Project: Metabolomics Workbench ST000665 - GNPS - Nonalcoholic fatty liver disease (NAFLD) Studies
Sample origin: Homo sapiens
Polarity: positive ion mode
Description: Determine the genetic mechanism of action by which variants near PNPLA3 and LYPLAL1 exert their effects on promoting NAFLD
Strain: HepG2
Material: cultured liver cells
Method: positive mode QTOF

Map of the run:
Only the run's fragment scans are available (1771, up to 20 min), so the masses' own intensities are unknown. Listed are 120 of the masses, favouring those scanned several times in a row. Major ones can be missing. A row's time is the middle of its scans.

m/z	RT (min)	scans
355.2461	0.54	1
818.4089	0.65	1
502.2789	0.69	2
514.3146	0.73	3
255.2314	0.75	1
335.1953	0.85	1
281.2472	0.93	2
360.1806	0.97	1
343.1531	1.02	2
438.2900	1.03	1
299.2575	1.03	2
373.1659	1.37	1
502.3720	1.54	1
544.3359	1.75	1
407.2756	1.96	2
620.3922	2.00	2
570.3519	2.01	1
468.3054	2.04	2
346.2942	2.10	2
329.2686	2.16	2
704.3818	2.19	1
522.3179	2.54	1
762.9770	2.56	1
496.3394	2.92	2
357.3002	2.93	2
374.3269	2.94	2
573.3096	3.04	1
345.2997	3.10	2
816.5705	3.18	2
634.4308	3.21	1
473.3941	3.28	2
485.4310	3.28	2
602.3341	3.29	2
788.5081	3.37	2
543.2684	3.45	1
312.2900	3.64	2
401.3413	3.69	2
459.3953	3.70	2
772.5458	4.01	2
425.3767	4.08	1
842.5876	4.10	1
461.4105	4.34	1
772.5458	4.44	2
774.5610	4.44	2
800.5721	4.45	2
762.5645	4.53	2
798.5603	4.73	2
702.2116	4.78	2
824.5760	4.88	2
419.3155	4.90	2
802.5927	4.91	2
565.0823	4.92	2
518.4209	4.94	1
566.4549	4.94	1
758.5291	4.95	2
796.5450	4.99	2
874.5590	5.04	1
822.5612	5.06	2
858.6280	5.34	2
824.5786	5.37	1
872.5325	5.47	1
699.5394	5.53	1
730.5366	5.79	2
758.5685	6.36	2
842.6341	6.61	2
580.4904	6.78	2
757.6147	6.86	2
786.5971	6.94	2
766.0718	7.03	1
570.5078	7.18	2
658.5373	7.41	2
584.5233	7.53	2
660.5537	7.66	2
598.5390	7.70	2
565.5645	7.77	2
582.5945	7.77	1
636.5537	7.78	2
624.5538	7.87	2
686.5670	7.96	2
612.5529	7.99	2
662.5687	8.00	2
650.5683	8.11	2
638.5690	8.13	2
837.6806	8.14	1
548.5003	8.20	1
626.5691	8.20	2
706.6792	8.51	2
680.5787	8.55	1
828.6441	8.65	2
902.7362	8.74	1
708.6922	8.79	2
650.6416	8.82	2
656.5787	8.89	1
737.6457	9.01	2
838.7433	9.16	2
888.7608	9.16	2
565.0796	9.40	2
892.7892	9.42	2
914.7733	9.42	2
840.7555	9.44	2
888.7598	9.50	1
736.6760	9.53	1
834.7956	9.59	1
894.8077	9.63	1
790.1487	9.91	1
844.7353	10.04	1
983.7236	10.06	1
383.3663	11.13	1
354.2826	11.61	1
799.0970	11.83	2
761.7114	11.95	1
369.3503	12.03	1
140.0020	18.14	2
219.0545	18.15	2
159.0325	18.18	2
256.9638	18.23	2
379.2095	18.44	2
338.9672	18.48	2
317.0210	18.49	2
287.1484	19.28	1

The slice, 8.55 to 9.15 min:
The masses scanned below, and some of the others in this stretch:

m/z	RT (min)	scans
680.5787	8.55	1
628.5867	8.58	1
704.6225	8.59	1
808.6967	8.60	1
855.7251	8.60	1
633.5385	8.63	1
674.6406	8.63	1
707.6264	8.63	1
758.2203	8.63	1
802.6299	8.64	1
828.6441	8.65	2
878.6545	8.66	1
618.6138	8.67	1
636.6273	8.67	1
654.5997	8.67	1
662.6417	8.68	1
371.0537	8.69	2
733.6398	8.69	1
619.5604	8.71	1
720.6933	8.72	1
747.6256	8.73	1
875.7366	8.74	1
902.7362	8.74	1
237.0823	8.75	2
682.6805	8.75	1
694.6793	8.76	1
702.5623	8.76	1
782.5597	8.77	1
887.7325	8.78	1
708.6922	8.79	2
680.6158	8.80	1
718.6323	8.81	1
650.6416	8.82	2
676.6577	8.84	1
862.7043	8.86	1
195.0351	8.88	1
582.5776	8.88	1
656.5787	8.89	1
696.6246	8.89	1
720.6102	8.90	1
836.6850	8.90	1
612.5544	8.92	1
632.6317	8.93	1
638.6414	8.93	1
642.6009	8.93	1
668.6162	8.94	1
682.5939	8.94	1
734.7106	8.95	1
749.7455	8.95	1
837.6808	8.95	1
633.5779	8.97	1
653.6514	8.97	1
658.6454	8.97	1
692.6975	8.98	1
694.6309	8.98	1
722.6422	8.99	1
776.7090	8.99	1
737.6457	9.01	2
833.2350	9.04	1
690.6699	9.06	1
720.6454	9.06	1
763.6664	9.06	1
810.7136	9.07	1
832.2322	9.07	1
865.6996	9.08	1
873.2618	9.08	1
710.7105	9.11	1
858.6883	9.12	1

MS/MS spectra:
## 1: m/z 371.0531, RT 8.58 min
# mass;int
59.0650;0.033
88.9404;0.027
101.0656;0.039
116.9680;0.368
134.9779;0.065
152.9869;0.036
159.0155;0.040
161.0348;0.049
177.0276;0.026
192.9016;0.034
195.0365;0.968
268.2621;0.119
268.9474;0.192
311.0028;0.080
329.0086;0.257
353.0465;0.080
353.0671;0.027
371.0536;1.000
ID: Reads as metal adduct ion.

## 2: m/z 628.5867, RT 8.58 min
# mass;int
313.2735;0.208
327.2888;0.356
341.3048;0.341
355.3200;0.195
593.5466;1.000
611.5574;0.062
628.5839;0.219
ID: [M+NH4]+ of DG 35:0, C38H74O5 (rule-based lipid annotation).

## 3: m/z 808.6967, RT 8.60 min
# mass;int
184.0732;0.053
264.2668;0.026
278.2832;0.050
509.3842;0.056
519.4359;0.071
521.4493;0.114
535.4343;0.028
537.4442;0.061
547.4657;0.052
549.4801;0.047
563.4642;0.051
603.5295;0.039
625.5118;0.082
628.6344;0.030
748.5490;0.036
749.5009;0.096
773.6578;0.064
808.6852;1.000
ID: Precursor loses C6H12O6 to 628.6344.

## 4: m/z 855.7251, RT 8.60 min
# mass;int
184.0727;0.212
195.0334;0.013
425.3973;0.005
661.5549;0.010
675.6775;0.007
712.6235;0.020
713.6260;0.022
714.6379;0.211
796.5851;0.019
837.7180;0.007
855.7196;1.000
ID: SM 45:2;O2, C50H99N2O6P, [M+H]+; sphingomyelin by its class-specific fragments.

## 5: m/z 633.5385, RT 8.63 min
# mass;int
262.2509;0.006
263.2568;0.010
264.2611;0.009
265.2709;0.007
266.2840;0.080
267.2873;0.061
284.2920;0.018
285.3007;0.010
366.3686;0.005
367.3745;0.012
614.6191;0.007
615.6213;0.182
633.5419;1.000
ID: Appears at about the same time as scan 2, and together they fit one molecule, C38H74O5, as [M+NH4]+ there and [M+Na]+ here. So this ion is probably C38H74NaO5+.

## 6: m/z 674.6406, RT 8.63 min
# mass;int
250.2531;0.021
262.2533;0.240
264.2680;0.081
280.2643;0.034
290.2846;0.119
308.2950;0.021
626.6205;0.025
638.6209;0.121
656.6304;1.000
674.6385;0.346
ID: Tentatively the lipid Cer 44:3;O2 (C44H83NO3, [M+H]+).

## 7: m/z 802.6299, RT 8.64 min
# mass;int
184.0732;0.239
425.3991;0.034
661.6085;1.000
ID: The ion is C45H89NO8P+. Likely class: Glycerophospholipids.

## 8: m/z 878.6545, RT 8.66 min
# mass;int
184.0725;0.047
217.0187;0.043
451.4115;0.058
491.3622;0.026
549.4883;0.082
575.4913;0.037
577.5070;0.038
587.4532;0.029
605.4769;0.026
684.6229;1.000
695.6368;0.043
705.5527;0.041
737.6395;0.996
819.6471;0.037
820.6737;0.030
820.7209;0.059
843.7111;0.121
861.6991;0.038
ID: Level 3: PE 46:5 | C51H92NO8P | [M+H]+.

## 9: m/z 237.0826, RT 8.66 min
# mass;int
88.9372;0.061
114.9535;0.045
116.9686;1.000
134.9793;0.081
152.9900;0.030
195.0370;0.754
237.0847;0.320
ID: Reads as inorganic or metal-containing ion.

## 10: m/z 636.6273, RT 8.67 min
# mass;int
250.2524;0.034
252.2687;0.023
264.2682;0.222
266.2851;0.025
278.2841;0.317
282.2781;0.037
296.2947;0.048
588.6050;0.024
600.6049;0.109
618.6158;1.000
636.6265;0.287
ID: Ion C41H82NO3+, likely [M+H]+ of C41H81NO3; structure open. Likely class: Sphingolipids.

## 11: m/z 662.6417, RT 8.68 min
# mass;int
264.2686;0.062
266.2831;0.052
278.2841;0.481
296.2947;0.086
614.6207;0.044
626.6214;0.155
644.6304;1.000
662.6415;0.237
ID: Tentatively the lipid Cer 43:2;O2 (C43H83NO3, [M+H]+).

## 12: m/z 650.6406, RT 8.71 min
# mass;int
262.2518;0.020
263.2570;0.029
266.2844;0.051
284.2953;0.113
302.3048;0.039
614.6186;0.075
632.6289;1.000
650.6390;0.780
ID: Lipid Cer 42:1;O2 (C42H83NO3, [M+H]+), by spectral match. Compound class: ceramide.

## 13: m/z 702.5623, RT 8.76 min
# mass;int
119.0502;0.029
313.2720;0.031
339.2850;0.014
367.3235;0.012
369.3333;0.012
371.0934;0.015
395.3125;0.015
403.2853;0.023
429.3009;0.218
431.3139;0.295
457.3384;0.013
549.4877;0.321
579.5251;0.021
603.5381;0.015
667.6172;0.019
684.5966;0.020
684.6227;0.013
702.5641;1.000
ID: Tentative composition C43H76NO6+.

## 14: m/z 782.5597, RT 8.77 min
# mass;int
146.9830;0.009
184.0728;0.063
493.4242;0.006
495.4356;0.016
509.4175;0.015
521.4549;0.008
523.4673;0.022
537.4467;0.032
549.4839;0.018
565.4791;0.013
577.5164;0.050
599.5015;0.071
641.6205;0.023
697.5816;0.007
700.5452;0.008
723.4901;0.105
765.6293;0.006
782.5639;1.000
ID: Ion C42H82NNaO8P+, likely [M+Na]+ of C42H82NO8P; structure open.

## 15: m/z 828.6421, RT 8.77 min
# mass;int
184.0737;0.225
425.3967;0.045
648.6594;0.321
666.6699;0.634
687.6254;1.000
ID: Tentative composition C47H91NO8P+. This scan alone may not settle the call.

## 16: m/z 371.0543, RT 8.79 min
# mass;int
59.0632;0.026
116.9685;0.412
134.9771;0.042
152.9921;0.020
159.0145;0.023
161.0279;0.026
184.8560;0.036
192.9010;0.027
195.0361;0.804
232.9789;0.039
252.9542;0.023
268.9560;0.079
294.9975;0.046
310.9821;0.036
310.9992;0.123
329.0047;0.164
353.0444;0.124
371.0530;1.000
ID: Reads as metal adduct ion. This scan alone may not settle the call.

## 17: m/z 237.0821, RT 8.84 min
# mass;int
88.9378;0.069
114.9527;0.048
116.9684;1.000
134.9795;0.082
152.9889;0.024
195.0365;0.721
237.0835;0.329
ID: Reads as inorganic or metal-containing ion.

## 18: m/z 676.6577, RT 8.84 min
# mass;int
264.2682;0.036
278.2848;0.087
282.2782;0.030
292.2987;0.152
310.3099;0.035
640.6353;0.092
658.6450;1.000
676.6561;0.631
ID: The ion is C44H86NO3+.

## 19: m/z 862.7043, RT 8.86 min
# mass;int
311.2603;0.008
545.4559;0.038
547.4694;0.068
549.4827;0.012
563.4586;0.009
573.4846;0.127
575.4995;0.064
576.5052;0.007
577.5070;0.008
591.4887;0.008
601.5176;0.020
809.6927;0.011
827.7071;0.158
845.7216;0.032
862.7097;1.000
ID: The ion is C50H97NNaO8+. Likely class: Sphingolipids. Another ion of the same compound would help confirm this.

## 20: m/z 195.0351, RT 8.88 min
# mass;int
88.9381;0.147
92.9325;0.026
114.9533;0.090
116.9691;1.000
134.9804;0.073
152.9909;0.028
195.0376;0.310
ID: Reads as inorganic or metal-containing ion.

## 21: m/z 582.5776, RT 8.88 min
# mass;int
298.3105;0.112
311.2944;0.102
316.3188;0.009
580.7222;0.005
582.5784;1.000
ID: The ion is C37H76NO3+.

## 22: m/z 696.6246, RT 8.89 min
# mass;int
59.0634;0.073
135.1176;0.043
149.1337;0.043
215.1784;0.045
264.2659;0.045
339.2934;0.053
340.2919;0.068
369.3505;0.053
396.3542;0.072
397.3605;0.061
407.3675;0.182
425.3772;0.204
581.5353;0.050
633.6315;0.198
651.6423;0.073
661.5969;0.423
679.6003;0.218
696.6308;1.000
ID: Precursor loses NH3 to 679.6003. Low-mass fragments fit 149.1337 C11H17+, 135.1176 C10H15+.

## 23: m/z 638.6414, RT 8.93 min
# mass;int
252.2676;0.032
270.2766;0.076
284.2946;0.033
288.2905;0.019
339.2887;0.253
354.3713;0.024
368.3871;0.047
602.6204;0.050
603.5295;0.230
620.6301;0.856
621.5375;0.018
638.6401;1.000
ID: The ion is C41H84NO3+.

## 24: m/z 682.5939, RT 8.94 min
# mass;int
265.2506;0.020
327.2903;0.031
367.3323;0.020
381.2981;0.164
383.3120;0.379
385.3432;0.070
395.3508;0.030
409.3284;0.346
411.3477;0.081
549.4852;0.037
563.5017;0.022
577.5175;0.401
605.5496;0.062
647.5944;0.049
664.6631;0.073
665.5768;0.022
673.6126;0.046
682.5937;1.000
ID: [M+NH4]+ of TG 38:1, C41H76O6 (rule-based lipid annotation).

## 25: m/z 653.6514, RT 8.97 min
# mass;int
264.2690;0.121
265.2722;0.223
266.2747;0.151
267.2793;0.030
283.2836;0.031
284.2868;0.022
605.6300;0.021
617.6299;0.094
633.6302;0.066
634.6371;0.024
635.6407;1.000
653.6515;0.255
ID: Formula candidates: C41H85N2O3+ 0.83. If right, neutral C41H84N2O3, [M+H]+.

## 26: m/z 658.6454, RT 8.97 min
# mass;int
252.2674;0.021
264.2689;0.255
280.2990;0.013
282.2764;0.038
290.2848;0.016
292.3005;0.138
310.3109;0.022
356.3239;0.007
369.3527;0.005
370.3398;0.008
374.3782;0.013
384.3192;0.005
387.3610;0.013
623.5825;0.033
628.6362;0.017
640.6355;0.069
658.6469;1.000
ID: The ion is C44H84NO2+. Likely class: Sphingolipids.

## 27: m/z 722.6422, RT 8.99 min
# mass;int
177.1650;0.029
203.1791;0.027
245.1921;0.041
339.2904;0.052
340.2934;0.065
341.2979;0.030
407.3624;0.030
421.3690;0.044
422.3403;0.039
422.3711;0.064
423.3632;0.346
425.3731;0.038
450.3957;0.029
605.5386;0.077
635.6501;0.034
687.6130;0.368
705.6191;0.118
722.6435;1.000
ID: Precursor loses NH3 to 705.6191, H2O + NH3 to 687.6130.

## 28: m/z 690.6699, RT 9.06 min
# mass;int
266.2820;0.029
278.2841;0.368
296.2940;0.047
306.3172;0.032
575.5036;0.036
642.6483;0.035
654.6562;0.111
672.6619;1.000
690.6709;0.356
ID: Tentative composition C45H88NO3+. This scan alone may not settle the call.

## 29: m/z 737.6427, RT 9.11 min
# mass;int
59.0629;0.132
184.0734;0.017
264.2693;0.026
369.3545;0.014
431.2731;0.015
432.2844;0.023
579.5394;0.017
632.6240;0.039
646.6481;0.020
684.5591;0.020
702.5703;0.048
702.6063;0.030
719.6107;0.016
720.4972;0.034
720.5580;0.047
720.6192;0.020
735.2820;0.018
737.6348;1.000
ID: Precursor loses NH3 to 720.6192, H2O + NH3 to 702.6063.

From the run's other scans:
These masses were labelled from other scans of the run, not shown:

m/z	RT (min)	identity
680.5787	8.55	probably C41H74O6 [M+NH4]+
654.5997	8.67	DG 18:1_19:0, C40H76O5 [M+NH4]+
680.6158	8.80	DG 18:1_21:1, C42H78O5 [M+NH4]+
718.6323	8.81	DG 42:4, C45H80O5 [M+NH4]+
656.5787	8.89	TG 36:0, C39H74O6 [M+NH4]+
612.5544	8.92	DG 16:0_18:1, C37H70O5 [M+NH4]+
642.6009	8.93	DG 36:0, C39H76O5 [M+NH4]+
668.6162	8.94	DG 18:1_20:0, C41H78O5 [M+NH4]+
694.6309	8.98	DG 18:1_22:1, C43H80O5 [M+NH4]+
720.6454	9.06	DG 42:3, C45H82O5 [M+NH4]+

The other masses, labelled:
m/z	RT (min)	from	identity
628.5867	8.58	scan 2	DG 35:0, C38H74O5 [M+NH4]+
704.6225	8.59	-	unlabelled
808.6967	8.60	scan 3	unlabelled
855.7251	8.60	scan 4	SM 45:2;O2, C50H99N2O6P [M+H]+
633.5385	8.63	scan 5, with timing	probably [M+Na]+ of the molecule that gives 628.5867 (DG 35:0)
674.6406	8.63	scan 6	tentatively Cer 44:3;O2, C44H83NO3 [M+H]+
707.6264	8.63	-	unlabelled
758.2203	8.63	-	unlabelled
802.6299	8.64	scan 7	C45H89NO8P+
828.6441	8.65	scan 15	tentatively C47H91NO8P+
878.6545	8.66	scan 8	PE 46:5, C51H92NO8P [M+H]+
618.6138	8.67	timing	probably [M+H-H2O]+ of the molecule that gives 636.6273 (C41H81NO3)
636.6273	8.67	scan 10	probably C41H81NO3 [M+H]+
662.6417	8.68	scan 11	tentatively Cer 43:2;O2, C43H83NO3 [M+H]+
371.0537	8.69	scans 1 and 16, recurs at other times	probably a metal adduct ion (perhaps background, or a peak's tail)
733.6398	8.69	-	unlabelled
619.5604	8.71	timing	probably [M+H-H2O]+ of the molecule that gives 654.5997 (DG 18:1_19:0)
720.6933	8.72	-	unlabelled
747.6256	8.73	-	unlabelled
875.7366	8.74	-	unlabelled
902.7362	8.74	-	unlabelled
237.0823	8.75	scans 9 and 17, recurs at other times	probably an inorganic or metal-containing ion (perhaps background, or a peak's tail)
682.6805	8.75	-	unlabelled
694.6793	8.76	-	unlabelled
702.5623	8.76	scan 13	tentatively C43H76NO6+
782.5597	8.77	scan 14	probably C42H82NO8P [M+Na]+
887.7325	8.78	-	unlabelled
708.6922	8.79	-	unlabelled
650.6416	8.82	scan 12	putatively Cer 42:1;O2, C42H83NO3 [M+H]+
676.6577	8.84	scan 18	probably C44H86NO3+
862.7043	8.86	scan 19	probably C50H97NNaO8+
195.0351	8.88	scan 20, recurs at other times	probably an inorganic or metal-containing ion (perhaps background, or a peak's tail)
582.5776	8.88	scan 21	C37H76NO3+
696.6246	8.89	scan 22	unlabelled
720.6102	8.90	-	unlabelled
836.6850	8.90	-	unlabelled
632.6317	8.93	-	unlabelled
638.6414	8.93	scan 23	C41H84NO3+
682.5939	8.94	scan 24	TG 38:1, C41H76O6 [M+NH4]+
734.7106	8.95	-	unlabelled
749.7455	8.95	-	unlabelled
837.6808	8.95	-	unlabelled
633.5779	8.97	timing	probably [M+H-H2O]+ of the molecule that gives 668.6162 (DG 18:1_20:0)
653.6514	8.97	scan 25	unlabelled
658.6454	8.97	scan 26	C44H84NO2+
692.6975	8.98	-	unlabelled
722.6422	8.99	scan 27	unlabelled
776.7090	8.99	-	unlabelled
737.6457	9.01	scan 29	unlabelled
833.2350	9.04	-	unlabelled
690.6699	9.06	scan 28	tentatively C45H88NO3+
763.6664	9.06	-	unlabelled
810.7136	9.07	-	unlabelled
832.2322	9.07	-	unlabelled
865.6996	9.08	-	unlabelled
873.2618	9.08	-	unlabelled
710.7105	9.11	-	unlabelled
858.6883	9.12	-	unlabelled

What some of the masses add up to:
- At 8.58 min, 2 masses probably come from one molecule, DG 35:0 (C38H74O5): 628.5867 [M+NH4]+ and 633.5385 [M+Na]+.
- At 8.67 min, 2 masses probably come from one molecule, C41H81NO3: 636.6273 [M+H]+ and 618.6138 [M+H-H2O]+.
- At 8.67 min, 2 masses probably come from one molecule, DG 18:1_19:0 (C40H76O5): 654.5997 [M+NH4]+ and 619.5604 [M+H-H2O]+.
- At 8.94 min, 2 masses probably come from one molecule, DG 18:1_20:0 (C41H78O5): 668.6162 [M+NH4]+ and 633.5779 [M+H-H2O]+.